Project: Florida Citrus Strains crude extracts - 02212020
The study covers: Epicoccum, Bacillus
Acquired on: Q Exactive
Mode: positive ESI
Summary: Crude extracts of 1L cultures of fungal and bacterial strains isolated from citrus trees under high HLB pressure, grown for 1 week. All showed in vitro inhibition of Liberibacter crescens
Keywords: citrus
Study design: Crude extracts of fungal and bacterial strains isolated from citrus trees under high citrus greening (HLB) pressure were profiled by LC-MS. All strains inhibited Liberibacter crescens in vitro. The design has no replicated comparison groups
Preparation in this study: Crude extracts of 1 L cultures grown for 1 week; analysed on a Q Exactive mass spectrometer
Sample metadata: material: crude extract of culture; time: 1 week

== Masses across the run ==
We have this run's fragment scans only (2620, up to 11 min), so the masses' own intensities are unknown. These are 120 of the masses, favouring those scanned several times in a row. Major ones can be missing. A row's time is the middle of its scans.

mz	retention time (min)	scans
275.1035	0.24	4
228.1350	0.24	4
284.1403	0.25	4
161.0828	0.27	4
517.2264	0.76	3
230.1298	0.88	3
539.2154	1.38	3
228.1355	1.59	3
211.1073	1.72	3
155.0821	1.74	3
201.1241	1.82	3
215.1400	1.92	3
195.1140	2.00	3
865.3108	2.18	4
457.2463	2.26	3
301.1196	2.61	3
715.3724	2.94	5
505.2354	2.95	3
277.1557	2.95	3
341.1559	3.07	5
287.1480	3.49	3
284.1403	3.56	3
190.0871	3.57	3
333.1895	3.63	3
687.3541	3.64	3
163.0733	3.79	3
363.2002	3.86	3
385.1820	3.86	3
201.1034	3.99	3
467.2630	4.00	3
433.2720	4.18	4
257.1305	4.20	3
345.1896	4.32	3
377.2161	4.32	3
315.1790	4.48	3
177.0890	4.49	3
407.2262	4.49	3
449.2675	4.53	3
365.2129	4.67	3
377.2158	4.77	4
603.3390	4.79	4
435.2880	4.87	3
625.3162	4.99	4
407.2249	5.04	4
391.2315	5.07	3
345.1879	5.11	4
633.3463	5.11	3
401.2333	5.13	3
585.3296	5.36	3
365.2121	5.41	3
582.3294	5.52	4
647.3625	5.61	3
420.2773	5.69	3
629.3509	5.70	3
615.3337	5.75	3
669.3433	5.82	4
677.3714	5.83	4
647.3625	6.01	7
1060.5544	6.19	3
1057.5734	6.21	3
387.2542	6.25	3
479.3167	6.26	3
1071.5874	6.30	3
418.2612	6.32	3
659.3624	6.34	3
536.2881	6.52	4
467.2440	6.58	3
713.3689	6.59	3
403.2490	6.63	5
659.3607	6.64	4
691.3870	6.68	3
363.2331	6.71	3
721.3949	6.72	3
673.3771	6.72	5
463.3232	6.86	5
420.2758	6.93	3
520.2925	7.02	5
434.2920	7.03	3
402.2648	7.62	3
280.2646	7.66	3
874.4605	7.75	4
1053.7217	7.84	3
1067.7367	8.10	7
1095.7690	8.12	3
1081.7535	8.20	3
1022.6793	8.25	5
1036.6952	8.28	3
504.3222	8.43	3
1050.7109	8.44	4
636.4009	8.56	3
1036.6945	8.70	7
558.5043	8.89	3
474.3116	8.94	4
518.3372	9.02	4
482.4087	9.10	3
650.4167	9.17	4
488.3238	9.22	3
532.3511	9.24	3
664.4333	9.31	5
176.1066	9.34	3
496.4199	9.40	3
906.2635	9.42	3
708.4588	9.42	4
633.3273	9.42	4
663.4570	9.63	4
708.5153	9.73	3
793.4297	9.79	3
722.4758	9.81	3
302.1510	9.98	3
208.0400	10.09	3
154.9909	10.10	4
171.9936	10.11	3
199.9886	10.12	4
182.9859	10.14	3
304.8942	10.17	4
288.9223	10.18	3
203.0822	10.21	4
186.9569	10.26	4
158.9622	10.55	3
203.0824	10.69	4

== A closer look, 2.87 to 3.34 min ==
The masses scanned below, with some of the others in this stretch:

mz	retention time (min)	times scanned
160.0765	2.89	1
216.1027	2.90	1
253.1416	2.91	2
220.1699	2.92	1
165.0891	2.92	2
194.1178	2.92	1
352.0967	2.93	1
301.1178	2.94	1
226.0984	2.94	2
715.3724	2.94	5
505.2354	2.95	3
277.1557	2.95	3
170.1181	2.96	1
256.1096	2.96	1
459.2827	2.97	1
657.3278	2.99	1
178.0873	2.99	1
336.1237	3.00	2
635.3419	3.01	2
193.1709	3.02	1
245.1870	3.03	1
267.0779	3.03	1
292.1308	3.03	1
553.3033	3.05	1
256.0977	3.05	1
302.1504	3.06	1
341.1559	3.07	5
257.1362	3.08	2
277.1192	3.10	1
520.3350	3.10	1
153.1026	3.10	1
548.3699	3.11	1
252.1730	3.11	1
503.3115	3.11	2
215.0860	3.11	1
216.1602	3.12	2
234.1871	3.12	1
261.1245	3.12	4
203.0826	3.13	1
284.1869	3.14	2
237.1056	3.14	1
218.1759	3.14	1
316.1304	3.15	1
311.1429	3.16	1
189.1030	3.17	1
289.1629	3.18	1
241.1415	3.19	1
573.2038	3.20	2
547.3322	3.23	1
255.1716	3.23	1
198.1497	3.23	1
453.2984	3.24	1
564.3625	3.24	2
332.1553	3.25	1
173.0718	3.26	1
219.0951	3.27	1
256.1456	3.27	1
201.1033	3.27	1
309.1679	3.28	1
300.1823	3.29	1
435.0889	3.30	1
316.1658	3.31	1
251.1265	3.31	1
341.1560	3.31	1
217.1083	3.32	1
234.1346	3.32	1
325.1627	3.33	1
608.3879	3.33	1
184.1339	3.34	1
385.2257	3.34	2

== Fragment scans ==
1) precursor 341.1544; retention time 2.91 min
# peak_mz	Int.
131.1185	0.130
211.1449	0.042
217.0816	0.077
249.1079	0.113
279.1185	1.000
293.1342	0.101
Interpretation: Ion formula probably C11H22N6NaO5+.
Assigned peaks:
m/z 293.1342 C10H18N6NaO3+
m/z 279.1185 C9H16N6NaO3+
m/z 249.1079 C8H14N6NaO2+
m/z 131.1185 C6H15N2O+
Possible structures for C11H22N6O5 [M+Na]+ (probability):
COCNc1nc(N(CO)COC)nc(N(CO)COC)n1 (35%)
not listed (65%)

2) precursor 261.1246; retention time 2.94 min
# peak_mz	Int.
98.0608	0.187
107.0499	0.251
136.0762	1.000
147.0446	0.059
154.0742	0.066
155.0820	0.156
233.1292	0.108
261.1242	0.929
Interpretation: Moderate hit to cyclo(tyrosyl-prolyl), O=C1NC(Cc2ccc(O)cc2)C(=O)N2CCCC12; C14H16N2O3 as [M+H]+. The formula is firmer than the structure.
Assigned peaks:
m/z 261.1242 C14H17N2O3+ (precursor)
m/z 233.1292 C13H17N2O2+
m/z 155.0820 C7H11N2O2+
m/z 147.0446 C9H7O2+
m/z 136.0762 C8H10NO+
m/z 107.0499 C7H7O+
m/z 98.0608 C5H8NO+

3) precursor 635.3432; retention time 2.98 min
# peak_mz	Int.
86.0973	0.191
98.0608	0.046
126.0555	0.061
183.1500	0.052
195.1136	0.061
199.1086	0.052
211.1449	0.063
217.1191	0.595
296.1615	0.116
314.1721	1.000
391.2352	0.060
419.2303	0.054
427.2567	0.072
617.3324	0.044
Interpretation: Ion C30H47N6O9+, likely [M+H]+ of C30H46N6O9; structure open. Class: Polypeptides.
Assigned peaks:
m/z 617.3324 C30H45N6O8+
m/z 427.2567 C20H35N4O6+
m/z 314.1721 C14H24N3O5+
m/z 296.1615 C14H22N3O4+
m/z 217.1191 C9H17N2O4+
m/z 211.1449 C11H19N2O2+
m/z 199.1086 C9H15N2O3+
m/z 195.1136 C10H15N2O2+
m/z 183.1500 C10H19N2O+
m/z 126.0555 C6H8NO2+
m/z 98.0608 C5H8NO+
m/z 86.0973 C5H12N+
Possible structures for C30H46N6O9 [M+H]+ (probability):
CC(C)CC(NC(=O)C1CCCN1C(=O)C1CCC(=O)N1)C(=O)N1CCCC1C(=O)N1CCCC1C(=O)NC(C(=O)O)C(C)O (in silico) (13%)
CCC(C)C(NC(=O)C1CCCN1C(=O)C1CCC(=O)N1)C(=O)N1CCCC1C(=O)N1CCCC1C(=O)NC(C(=O)O)C(C)O (in silico) (3%)
not listed (84%)

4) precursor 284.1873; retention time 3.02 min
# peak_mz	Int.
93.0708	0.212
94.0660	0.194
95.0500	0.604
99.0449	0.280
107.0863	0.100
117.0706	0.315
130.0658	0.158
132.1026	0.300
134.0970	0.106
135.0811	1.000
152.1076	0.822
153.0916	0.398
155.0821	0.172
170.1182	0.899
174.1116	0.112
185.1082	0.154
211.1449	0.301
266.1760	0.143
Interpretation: Composition C15H26NO4+; not identified further.
Assigned peaks:
m/z 266.1760 C15H24NO3+
m/z 170.1182 C9H16NO2+
m/z 153.0916 C9H13O2+
m/z 152.1076 C9H14NO+
m/z 135.0811 C9H11O+
m/z 134.0970 C9H12N+
m/z 132.1026 C6H14NO2+
m/z 130.0658 C9H8N+
m/z 117.0706 C9H9+
m/z 107.0863 C8H11+
m/z 99.0449 C5H7O2+
m/z 95.0500 C6H7O+
m/z 94.0660 C6H8N+
m/z 93.0708 C7H9+

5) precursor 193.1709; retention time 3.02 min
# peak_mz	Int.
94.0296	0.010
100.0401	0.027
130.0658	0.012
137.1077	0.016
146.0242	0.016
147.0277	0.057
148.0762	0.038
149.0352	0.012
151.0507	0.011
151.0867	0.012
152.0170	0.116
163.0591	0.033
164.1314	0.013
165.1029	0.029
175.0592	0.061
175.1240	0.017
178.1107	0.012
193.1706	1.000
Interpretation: Ion formula probably C12H21N2+. This spectrum alone may not be enough to confirm it.

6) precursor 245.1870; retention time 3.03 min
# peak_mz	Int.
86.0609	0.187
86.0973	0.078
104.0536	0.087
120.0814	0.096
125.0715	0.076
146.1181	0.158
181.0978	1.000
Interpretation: Ion formula probably C12H25N2O3+. This spectrum alone may not be enough to confirm it. Some main peaks are unassigned, so the spectrum may be mixed.

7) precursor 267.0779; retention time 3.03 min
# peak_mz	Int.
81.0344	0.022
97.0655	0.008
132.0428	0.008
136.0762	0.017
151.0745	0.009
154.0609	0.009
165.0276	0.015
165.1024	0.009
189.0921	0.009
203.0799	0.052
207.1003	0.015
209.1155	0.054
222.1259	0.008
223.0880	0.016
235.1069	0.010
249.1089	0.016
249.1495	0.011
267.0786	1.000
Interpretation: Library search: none. No confident formula. Mass differences fit CO2 to 223.0880. By mass alone: 97.0655 C6H9O+, 81.0344 C5H5O+.

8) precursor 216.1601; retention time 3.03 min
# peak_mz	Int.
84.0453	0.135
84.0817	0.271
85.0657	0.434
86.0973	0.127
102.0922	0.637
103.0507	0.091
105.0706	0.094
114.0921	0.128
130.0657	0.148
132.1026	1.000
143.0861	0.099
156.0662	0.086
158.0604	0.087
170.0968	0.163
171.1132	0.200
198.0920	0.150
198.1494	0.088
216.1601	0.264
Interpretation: Ion C11H22NO3+, likely [M+H]+ of C11H21NO3; structure open.
Assigned peaks:
m/z 216.1601 C11H22NO3+ (precursor)
m/z 198.1494 C11H20NO2+
m/z 132.1026 C6H14NO2+
m/z 114.0921 C6H12NO+
m/z 105.0706 C8H9+
m/z 102.0922 C5H12NO+
m/z 86.0973 C5H12N+
m/z 85.0657 C5H9O+
m/z 84.0817 C5H10N+
m/z 84.0453 C4H6NO+

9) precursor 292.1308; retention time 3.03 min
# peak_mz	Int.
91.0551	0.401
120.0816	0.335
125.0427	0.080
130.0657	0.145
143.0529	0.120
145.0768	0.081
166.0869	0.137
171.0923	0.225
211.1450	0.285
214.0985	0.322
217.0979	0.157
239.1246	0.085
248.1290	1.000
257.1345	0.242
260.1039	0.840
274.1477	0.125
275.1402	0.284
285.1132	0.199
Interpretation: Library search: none. Candidate ion formulas, none certain: C14H18N3O4+, score 0.12. Mass differences fit CH4O to 260.1039, C2H5NO2 to 217.0979. By mass alone: 171.0923 C11H11N2+, 145.0768 C9H9N2+, 130.0657 C9H8N+, 120.0816 C8H10N+, 91.0551 C7H7+.

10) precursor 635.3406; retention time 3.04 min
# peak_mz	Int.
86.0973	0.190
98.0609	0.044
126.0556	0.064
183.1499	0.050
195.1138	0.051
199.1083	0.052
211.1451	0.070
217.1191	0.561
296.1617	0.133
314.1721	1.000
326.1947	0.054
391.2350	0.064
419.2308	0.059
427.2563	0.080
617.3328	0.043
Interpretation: Ion C30H47N6O9+, likely [M+H]+ of C30H46N6O9; structure open.
Assigned peaks:
m/z 617.3328 C30H45N6O8+
m/z 427.2563 C20H35N4O6+
m/z 326.1947 C12H28N3O7+
m/z 314.1721 C14H24N3O5+
m/z 296.1617 C14H22N3O4+
m/z 217.1191 C9H17N2O4+
m/z 211.1451 C11H19N2O2+
m/z 199.1083 C9H15N2O3+
m/z 195.1138 C10H15N2O2+
m/z 183.1499 C10H19N2O+
m/z 126.0556 C6H8NO2+
m/z 98.0609 C5H8NO+
m/z 86.0973 C5H12N+
Possible structures for C30H46N6O9 [M+H]+ (probability):
CC(C)CC(NC(=O)C1CCCN1C(=O)C1CCC(=O)N1)C(=O)N1CCCC1C(=O)N1CCCC1C(=O)NC(C(=O)O)C(C)O (in silico) (13%)
CCC(C)C(NC(=O)C1CCCN1C(=O)C1CCC(=O)N1)C(=O)N1CCCC1C(=O)N1CCCC1C(=O)NC(C(=O)O)C(C)O (in silico) (3%)
not listed (84%)

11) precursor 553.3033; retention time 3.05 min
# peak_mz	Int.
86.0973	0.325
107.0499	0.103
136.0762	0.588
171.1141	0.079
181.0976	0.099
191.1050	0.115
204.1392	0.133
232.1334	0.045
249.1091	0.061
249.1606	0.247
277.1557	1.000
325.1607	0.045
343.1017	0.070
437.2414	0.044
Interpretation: Composition C30H41N4O6+; not identified further. Class: Carboxylic acids and derivatives.
Assigned peaks:
m/z 437.2414 C21H33N4O6+
m/z 277.1557 C15H21N2O3+
m/z 249.1606 C14H21N2O2+
m/z 249.1091 C9H17N2O6+
m/z 232.1334 C14H18NO2+
m/z 204.1392 C13H18NO+
m/z 181.0976 C9H13N2O2+
m/z 171.1141 C8H15N2O2+
m/z 136.0762 C8H10NO+
m/z 107.0499 C7H7O+
m/z 86.0973 C5H12N+

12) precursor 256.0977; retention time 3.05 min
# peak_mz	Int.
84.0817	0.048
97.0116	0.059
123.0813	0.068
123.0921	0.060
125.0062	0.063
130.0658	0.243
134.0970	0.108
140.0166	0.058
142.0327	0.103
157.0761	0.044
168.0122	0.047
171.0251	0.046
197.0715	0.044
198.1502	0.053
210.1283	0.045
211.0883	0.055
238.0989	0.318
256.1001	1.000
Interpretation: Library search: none. No confident formula. By mass alone: 134.0970 C9H12N+, 130.0658 C9H8N+, 123.0921 C7H11N2+, 123.0813 C8H11O+, 84.0817 C5H10N+.

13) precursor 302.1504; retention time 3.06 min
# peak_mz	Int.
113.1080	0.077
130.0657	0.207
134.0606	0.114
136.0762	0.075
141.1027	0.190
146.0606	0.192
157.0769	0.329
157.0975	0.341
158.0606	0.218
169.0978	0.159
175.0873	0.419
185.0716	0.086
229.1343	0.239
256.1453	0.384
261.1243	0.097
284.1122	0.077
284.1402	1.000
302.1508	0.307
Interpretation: Tentatively CC(C)C1NC(=O)C2CC3(O)c4ccccc4NC3N2C1=O or a related isomer (C16H19N3O3, [M+H]+).
Assigned peaks:
m/z 302.1508 C16H20N3O3+ (precursor)
m/z 284.1402 C16H18N3O2+
m/z 261.1243 C14H17N2O3+
m/z 256.1453 C15H18N3O+
m/z 229.1343 C14H17N2O+
m/z 185.0716 C11H9N2O+
m/z 175.0873 C10H11N2O+
m/z 169.0978 C8H13N2O2+
m/z 158.0606 C10H8NO+
m/z 157.0975 C7H13N2O2+
m/z 157.0769 C10H9N2+
m/z 146.0606 C9H8NO+
m/z 141.1027 C7H13N2O+
m/z 136.0762 C8H10NO+
m/z 134.0606 C8H8NO+
m/z 130.0657 C9H8N+
m/z 113.1080 C6H13N2+

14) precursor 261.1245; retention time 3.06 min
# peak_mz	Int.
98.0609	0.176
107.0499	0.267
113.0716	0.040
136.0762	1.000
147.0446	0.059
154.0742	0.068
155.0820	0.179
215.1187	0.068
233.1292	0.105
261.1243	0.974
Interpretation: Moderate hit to cyclo(tyrosyl-prolyl), O=C1NC(Cc2ccc(O)cc2)C(=O)N2CCCC12; C14H16N2O3 as [M+H]+. The formula is firmer than the structure.
Assigned peaks:
m/z 261.1243 C14H17N2O3+ (precursor)
m/z 233.1292 C13H17N2O2+
m/z 155.0820 C7H11N2O2+
m/z 147.0446 C9H7O2+
m/z 136.0762 C8H10NO+
m/z 113.0716 C5H9N2O+
m/z 107.0499 C7H7O+
m/z 98.0609 C5H8NO+

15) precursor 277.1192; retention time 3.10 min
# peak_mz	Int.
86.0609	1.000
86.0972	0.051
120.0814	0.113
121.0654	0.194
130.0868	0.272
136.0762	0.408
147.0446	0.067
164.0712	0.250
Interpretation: Tentatively cyclo(3-Hydroxy-Pro-Tyr), O=C1NC(Cc2ccc(O)cc2)C(=O)N2CC(O)CC12 or a related isomer (C14H16N2O4, [M+H]+).
Assigned peaks:
m/z 164.0712 C9H10NO2+
m/z 147.0446 C9H7O2+
m/z 136.0762 C8H10NO+
m/z 130.0868 C6H12NO2+
m/z 121.0654 C8H9O+
m/z 120.0814 C8H10N+
m/z 86.0972 C5H12N+
m/z 86.0609 C4H8NO+

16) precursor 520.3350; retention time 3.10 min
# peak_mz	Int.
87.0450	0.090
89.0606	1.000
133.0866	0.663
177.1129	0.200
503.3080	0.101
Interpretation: Neutral formula C22H46O12 ([M+NH4]+); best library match undecaethylene glycol, SMILES C(CO)OCCOCCOCCOCCOCCOCCOCCOCCOCCOCCO.
Assigned peaks:
m/z 503.3080 C22H47O12+
m/z 177.1129 C8H17O4+
m/z 133.0866 C6H13O3+
m/z 89.0606 C4H9O2+
m/z 87.0450 C4H7O2+

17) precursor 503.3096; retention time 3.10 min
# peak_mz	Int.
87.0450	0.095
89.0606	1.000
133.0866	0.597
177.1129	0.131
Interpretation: Level 2: undecaethylene glycol | C22H46O12 | [M+H]+ | O(CCOCCOCCO)CCOCCOCCOCCOCCOCCOCCOCCO.
Assigned peaks:
m/z 177.1129 C8H17O4+
m/z 133.0866 C6H13O3+
m/z 89.0606 C4H9O2+
m/z 87.0450 C4H7O2+

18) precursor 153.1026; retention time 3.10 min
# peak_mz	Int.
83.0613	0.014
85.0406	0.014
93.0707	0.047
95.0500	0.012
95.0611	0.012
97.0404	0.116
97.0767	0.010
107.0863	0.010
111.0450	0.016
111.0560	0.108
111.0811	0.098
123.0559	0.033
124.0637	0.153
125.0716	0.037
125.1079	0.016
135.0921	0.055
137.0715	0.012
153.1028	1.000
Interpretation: Composition C8H13N2O+; not identified further.
Assigned peaks:
m/z 153.1028 C8H13N2O+ (precursor)
m/z 137.0715 C7H9N2O+
m/z 135.0921 C8H11N2+
m/z 125.1079 C7H13N2+
m/z 125.0716 C6H9N2O+
m/z 124.0637 C6H8N2O+•
m/z 123.0559 C6H7N2O+
m/z 111.0811 C7H11O+
m/z 111.0560 C5H7N2O+
m/z 97.0767 C5H9N2+
m/z 97.0404 C4H5N2O+
m/z 95.0611 C5H7N2+
m/z 95.0500 C6H7O+
m/z 93.0707 C7H9+
m/z 85.0406 C3H5N2O+
m/z 83.0613 C4H7N2+

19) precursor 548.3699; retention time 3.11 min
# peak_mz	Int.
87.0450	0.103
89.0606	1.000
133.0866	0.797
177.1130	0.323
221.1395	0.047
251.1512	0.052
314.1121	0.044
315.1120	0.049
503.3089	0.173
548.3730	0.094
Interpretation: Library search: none. No confident formula. By mass alone: 133.0866 C6H13O3+, 89.0606 C4H9O2+, 87.0450 C4H7O2+.

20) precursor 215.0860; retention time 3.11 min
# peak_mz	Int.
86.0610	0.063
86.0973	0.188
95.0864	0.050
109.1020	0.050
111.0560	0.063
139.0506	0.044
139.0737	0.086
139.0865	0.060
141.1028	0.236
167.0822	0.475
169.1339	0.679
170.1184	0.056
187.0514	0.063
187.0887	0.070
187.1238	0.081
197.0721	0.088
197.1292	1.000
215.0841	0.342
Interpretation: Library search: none. No confident formula. Mass differences fit CH4S to 167.0822. By mass alone: 167.0822 C8H11N2O2+, 141.1028 C7H13N2O+, 111.0560 C5H7N2O+, 109.1020 C8H13+, 86.0973 C5H12N+, 86.0610 C4H8NO+.

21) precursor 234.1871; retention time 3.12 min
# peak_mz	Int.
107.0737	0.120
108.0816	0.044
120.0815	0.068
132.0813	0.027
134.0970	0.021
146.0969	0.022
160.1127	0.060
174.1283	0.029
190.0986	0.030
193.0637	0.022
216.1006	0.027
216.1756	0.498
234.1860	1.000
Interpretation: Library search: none. Candidate ion formulas, none certain: C15H24NO+, score 0.87. If right, neutral C15H23NO, [M+H]+. Under C15H24NO+: peaks explained: 216.1756 C15H22N+, 174.1283 C12H16N+, 160.1127 C11H14N+, 146.0969 C10H12N+, 134.0970 C9H12N+, 132.0813 C9H10N+, 120.0815 C8H10N+, 108.0816 C7H10N+. Mass differences fit H2O to 216.1756.

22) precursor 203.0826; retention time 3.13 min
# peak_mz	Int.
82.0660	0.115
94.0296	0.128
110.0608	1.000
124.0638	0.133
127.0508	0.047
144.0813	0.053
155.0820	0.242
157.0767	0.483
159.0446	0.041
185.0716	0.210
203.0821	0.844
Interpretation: Composition C11H11N2O2+; not identified further.
Assigned peaks:
m/z 203.0821 C11H11N2O2+ (precursor)
m/z 185.0716 C11H9N2O+
m/z 159.0446 C10H7O2+
m/z 157.0767 C10H9N2+
m/z 144.0813 C10H10N+
m/z 127.0508 C5H7N2O2+
m/z 124.0638 C6H8N2O+•
m/z 110.0608 C6H8NO+
m/z 94.0296 C5H4NO+
m/z 82.0660 C5H8N+

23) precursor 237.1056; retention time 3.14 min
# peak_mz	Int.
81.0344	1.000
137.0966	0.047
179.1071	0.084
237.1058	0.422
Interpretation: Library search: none. Candidate ion formulas, none certain: C12H17N2OS+, score 0.15. By mass alone: 81.0344 C5H5O+.

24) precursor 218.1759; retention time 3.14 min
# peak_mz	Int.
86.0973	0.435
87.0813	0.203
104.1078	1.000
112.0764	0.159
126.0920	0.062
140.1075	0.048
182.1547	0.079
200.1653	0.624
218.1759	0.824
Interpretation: Ion C11H24NO3+, likely [M+H]+ of C11H23NO3; structure open.
Assigned peaks:
m/z 218.1759 C11H24NO3+ (precursor)
m/z 200.1653 C11H22NO2+
m/z 182.1547 C11H20NO+
m/z 140.1075 C8H14NO+
m/z 112.0764 C6H10NO+
m/z 104.1078 C5H14NO+
m/z 87.0813 C5H11O+
m/z 86.0973 C5H12N+
Possible structures for C11H23NO3 [M+H]+ (probability):
O=C(CCCCCO)NCCCCCO (in silico) (12%)
not listed (88%)

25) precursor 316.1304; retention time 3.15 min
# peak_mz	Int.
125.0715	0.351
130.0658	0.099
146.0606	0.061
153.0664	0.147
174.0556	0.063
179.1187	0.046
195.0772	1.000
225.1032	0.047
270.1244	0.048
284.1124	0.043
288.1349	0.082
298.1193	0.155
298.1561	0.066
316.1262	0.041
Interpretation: Ion C16H18N3O4+, likely [M+H]+ of C16H17N3O4; structure open.
Assigned peaks:
m/z 298.1193 C16H16N3O3+
m/z 288.1349 C15H18N3O3+
m/z 270.1244 C15H16N3O2+
m/z 225.1032 C14H13N2O+
m/z 195.0772 C9H11N2O3+
m/z 179.1187 C10H15N2O+
m/z 174.0556 C10H8NO2+
m/z 153.0664 C7H9N2O2+
m/z 146.0606 C9H8NO+
m/z 130.0658 C9H8N+
m/z 125.0715 C6H9N2O+
Possible structures for C16H17N3O4 [M+H]+ (probability):
Asperochramide D, O=C1NC(CC2(O)C(=O)Nc3ccccc32)C(=O)N2CCCC12 (8%)
O=CNc1ccccc1C(=O)CC1NC(=O)C2CCCN2C1=O (in silico) (4%)
not listed (88%)

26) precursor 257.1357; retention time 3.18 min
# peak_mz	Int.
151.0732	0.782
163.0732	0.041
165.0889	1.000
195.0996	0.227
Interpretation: Ion formula probably C9H17N6O3+.
Assigned peaks:
m/z 195.0996 C7H11N6O+
m/z 165.0889 C6H9N6+
m/z 163.0732 C6H7N6+
Possible structures for C9H16N6O3 [M+H]+ (probability):
COCNc1nc(NCC=O)nc(NCOC)n1 (11%)
N-[4,6-bis(methoxymethylamino)-1,3,5-triazin-2-yl]acetamide, COCNc1nc(NCOC)nc(NC(C)=O)n1 (5%)
not listed (84%)

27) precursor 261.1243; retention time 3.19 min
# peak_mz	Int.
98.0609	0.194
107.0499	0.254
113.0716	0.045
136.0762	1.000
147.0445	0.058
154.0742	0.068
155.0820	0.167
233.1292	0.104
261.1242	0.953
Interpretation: C14H16N2O3, [M+H]+: cyclo(tyrosyl-prolyl) or an isomer (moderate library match). O=C1NC(Cc2ccc(O)cc2)C(=O)N2CCCC12.
Assigned peaks:
m/z 261.1242 C14H17N2O3+ (precursor)
m/z 233.1292 C13H17N2O2+
m/z 155.0820 C7H11N2O2+
m/z 147.0445 C9H7O2+
m/z 136.0762 C8H10NO+
m/z 113.0716 C5H9N2O+
m/z 107.0499 C7H7O+
m/z 98.0609 C5H8NO+

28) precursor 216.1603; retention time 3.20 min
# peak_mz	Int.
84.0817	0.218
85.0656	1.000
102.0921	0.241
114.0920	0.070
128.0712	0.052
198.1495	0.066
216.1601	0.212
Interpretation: Ion C11H22NO3+, likely [M+H]+ of C11H21NO3; structure open.
Assigned peaks:
m/z 216.1601 C11H22NO3+ (precursor)
m/z 198.1495 C11H20NO2+
m/z 128.0712 C6H10NO2+
m/z 114.0920 C6H12NO+
m/z 102.0921 C5H12NO+
m/z 85.0656 C5H9O+
m/z 84.0817 C5H10N+

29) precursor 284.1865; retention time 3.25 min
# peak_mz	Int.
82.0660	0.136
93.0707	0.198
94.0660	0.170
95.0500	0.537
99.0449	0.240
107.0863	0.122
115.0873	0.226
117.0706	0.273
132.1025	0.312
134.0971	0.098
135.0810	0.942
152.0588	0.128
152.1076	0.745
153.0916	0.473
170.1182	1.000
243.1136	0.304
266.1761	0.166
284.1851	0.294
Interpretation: Composition C15H26NO4+; not identified further.
Assigned peaks:
m/z 284.1851 C15H26NO4+ (precursor)
m/z 266.1761 C15H24NO3+
m/z 170.1182 C9H16NO2+
m/z 153.0916 C9H13O2+
m/z 152.1076 C9H14NO+
m/z 135.0810 C9H11O+
m/z 134.0971 C9H12N+
m/z 132.1025 C6H14NO2+
m/z 117.0706 C9H9+
m/z 107.0863 C8H11+
m/z 99.0449 C5H7O2+
m/z 95.0500 C6H7O+
m/z 94.0660 C6H8N+
m/z 93.0707 C7H9+
m/z 82.0660 C5H8N+

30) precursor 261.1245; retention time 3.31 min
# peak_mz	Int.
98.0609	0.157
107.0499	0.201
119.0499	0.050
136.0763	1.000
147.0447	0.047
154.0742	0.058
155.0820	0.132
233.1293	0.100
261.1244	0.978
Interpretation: C14H16N2O3, [M+H]+: cyclo(tyrosyl-prolyl) or an isomer (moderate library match). O=C1NC(Cc2ccc(O)cc2)C(=O)N2CCCC12.
Assigned peaks:
m/z 261.1244 C14H17N2O3+ (precursor)
m/z 233.1293 C13H17N2O2+
m/z 155.0820 C7H11N2O2+
m/z 147.0447 C9H7O2+
m/z 136.0763 C8H10NO+
m/z 119.0499 C8H7O+
m/z 107.0499 C7H7O+
m/z 98.0609 C5H8NO+

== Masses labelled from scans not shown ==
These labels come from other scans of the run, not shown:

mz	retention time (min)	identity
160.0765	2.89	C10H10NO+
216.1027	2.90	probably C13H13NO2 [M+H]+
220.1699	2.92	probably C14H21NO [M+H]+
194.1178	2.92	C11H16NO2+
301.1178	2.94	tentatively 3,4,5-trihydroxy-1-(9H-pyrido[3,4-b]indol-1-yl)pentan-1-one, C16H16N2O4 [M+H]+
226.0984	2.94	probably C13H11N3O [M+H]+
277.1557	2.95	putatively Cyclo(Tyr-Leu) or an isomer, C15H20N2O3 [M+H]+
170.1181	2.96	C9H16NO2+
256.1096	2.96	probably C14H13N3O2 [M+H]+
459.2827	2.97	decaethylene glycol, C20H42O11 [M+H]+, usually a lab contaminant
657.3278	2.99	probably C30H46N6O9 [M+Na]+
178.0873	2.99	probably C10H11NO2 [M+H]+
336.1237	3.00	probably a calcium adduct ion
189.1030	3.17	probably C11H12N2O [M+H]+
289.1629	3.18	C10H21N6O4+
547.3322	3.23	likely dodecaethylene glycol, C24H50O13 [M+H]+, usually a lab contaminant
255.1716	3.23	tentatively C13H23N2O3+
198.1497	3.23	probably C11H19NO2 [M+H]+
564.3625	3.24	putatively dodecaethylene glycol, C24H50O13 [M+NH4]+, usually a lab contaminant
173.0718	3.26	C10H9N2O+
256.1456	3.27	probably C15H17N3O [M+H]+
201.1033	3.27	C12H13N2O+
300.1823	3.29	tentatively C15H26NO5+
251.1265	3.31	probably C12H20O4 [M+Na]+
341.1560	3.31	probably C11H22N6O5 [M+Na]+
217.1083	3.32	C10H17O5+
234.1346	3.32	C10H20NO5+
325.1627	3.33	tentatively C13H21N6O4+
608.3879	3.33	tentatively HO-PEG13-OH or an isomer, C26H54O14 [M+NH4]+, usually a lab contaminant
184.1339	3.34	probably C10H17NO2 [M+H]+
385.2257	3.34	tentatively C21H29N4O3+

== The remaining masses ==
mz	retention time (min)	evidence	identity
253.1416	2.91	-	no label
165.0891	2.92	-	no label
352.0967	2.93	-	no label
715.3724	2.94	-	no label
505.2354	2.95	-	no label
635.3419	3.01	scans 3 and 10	probably C30H46N6O9 [M+H]+
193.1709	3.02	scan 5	tentatively C12H21N2+
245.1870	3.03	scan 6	tentatively C12H25N2O3+ (the spectrum may be mixed)
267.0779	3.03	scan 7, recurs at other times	no label (perhaps background, or a peak's tail)
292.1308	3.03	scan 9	no label
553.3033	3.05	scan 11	C30H41N4O6+
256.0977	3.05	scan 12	no label
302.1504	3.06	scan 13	tentatively CC(C)C1NC(=O)C2CC3(O)c4ccccc4NC3N2C1=O or an isomer, C16H19N3O3 [M+H]+
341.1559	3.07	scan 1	tentatively C11H22N6NaO5+
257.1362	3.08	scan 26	tentatively C9H17N6O3+
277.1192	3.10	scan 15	tentatively cyclo(3-Hydroxy-Pro-Tyr) or an isomer, C14H16N2O4 [M+H]+
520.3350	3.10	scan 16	putatively undecaethylene glycol, C22H46O12 [M+NH4]+, usually a lab contaminant
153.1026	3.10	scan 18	C8H13N2O+
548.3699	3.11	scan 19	no label
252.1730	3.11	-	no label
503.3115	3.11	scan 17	putatively undecaethylene glycol, C22H46O12 [M+H]+, usually a lab contaminant
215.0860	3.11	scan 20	no label
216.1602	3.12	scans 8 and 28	probably C11H21NO3 [M+H]+
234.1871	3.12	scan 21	no label
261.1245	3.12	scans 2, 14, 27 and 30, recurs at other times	tentatively cyclo(tyrosyl-prolyl) or an isomer, C14H16N2O3 [M+H]+ (perhaps background, or a peak's tail)
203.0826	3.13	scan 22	C11H11N2O2+
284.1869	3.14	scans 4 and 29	C15H26NO4+
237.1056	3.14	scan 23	no label
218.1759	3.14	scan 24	probably C11H23NO3 [M+H]+
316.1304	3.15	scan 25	probably C16H17N3O4 [M+H]+
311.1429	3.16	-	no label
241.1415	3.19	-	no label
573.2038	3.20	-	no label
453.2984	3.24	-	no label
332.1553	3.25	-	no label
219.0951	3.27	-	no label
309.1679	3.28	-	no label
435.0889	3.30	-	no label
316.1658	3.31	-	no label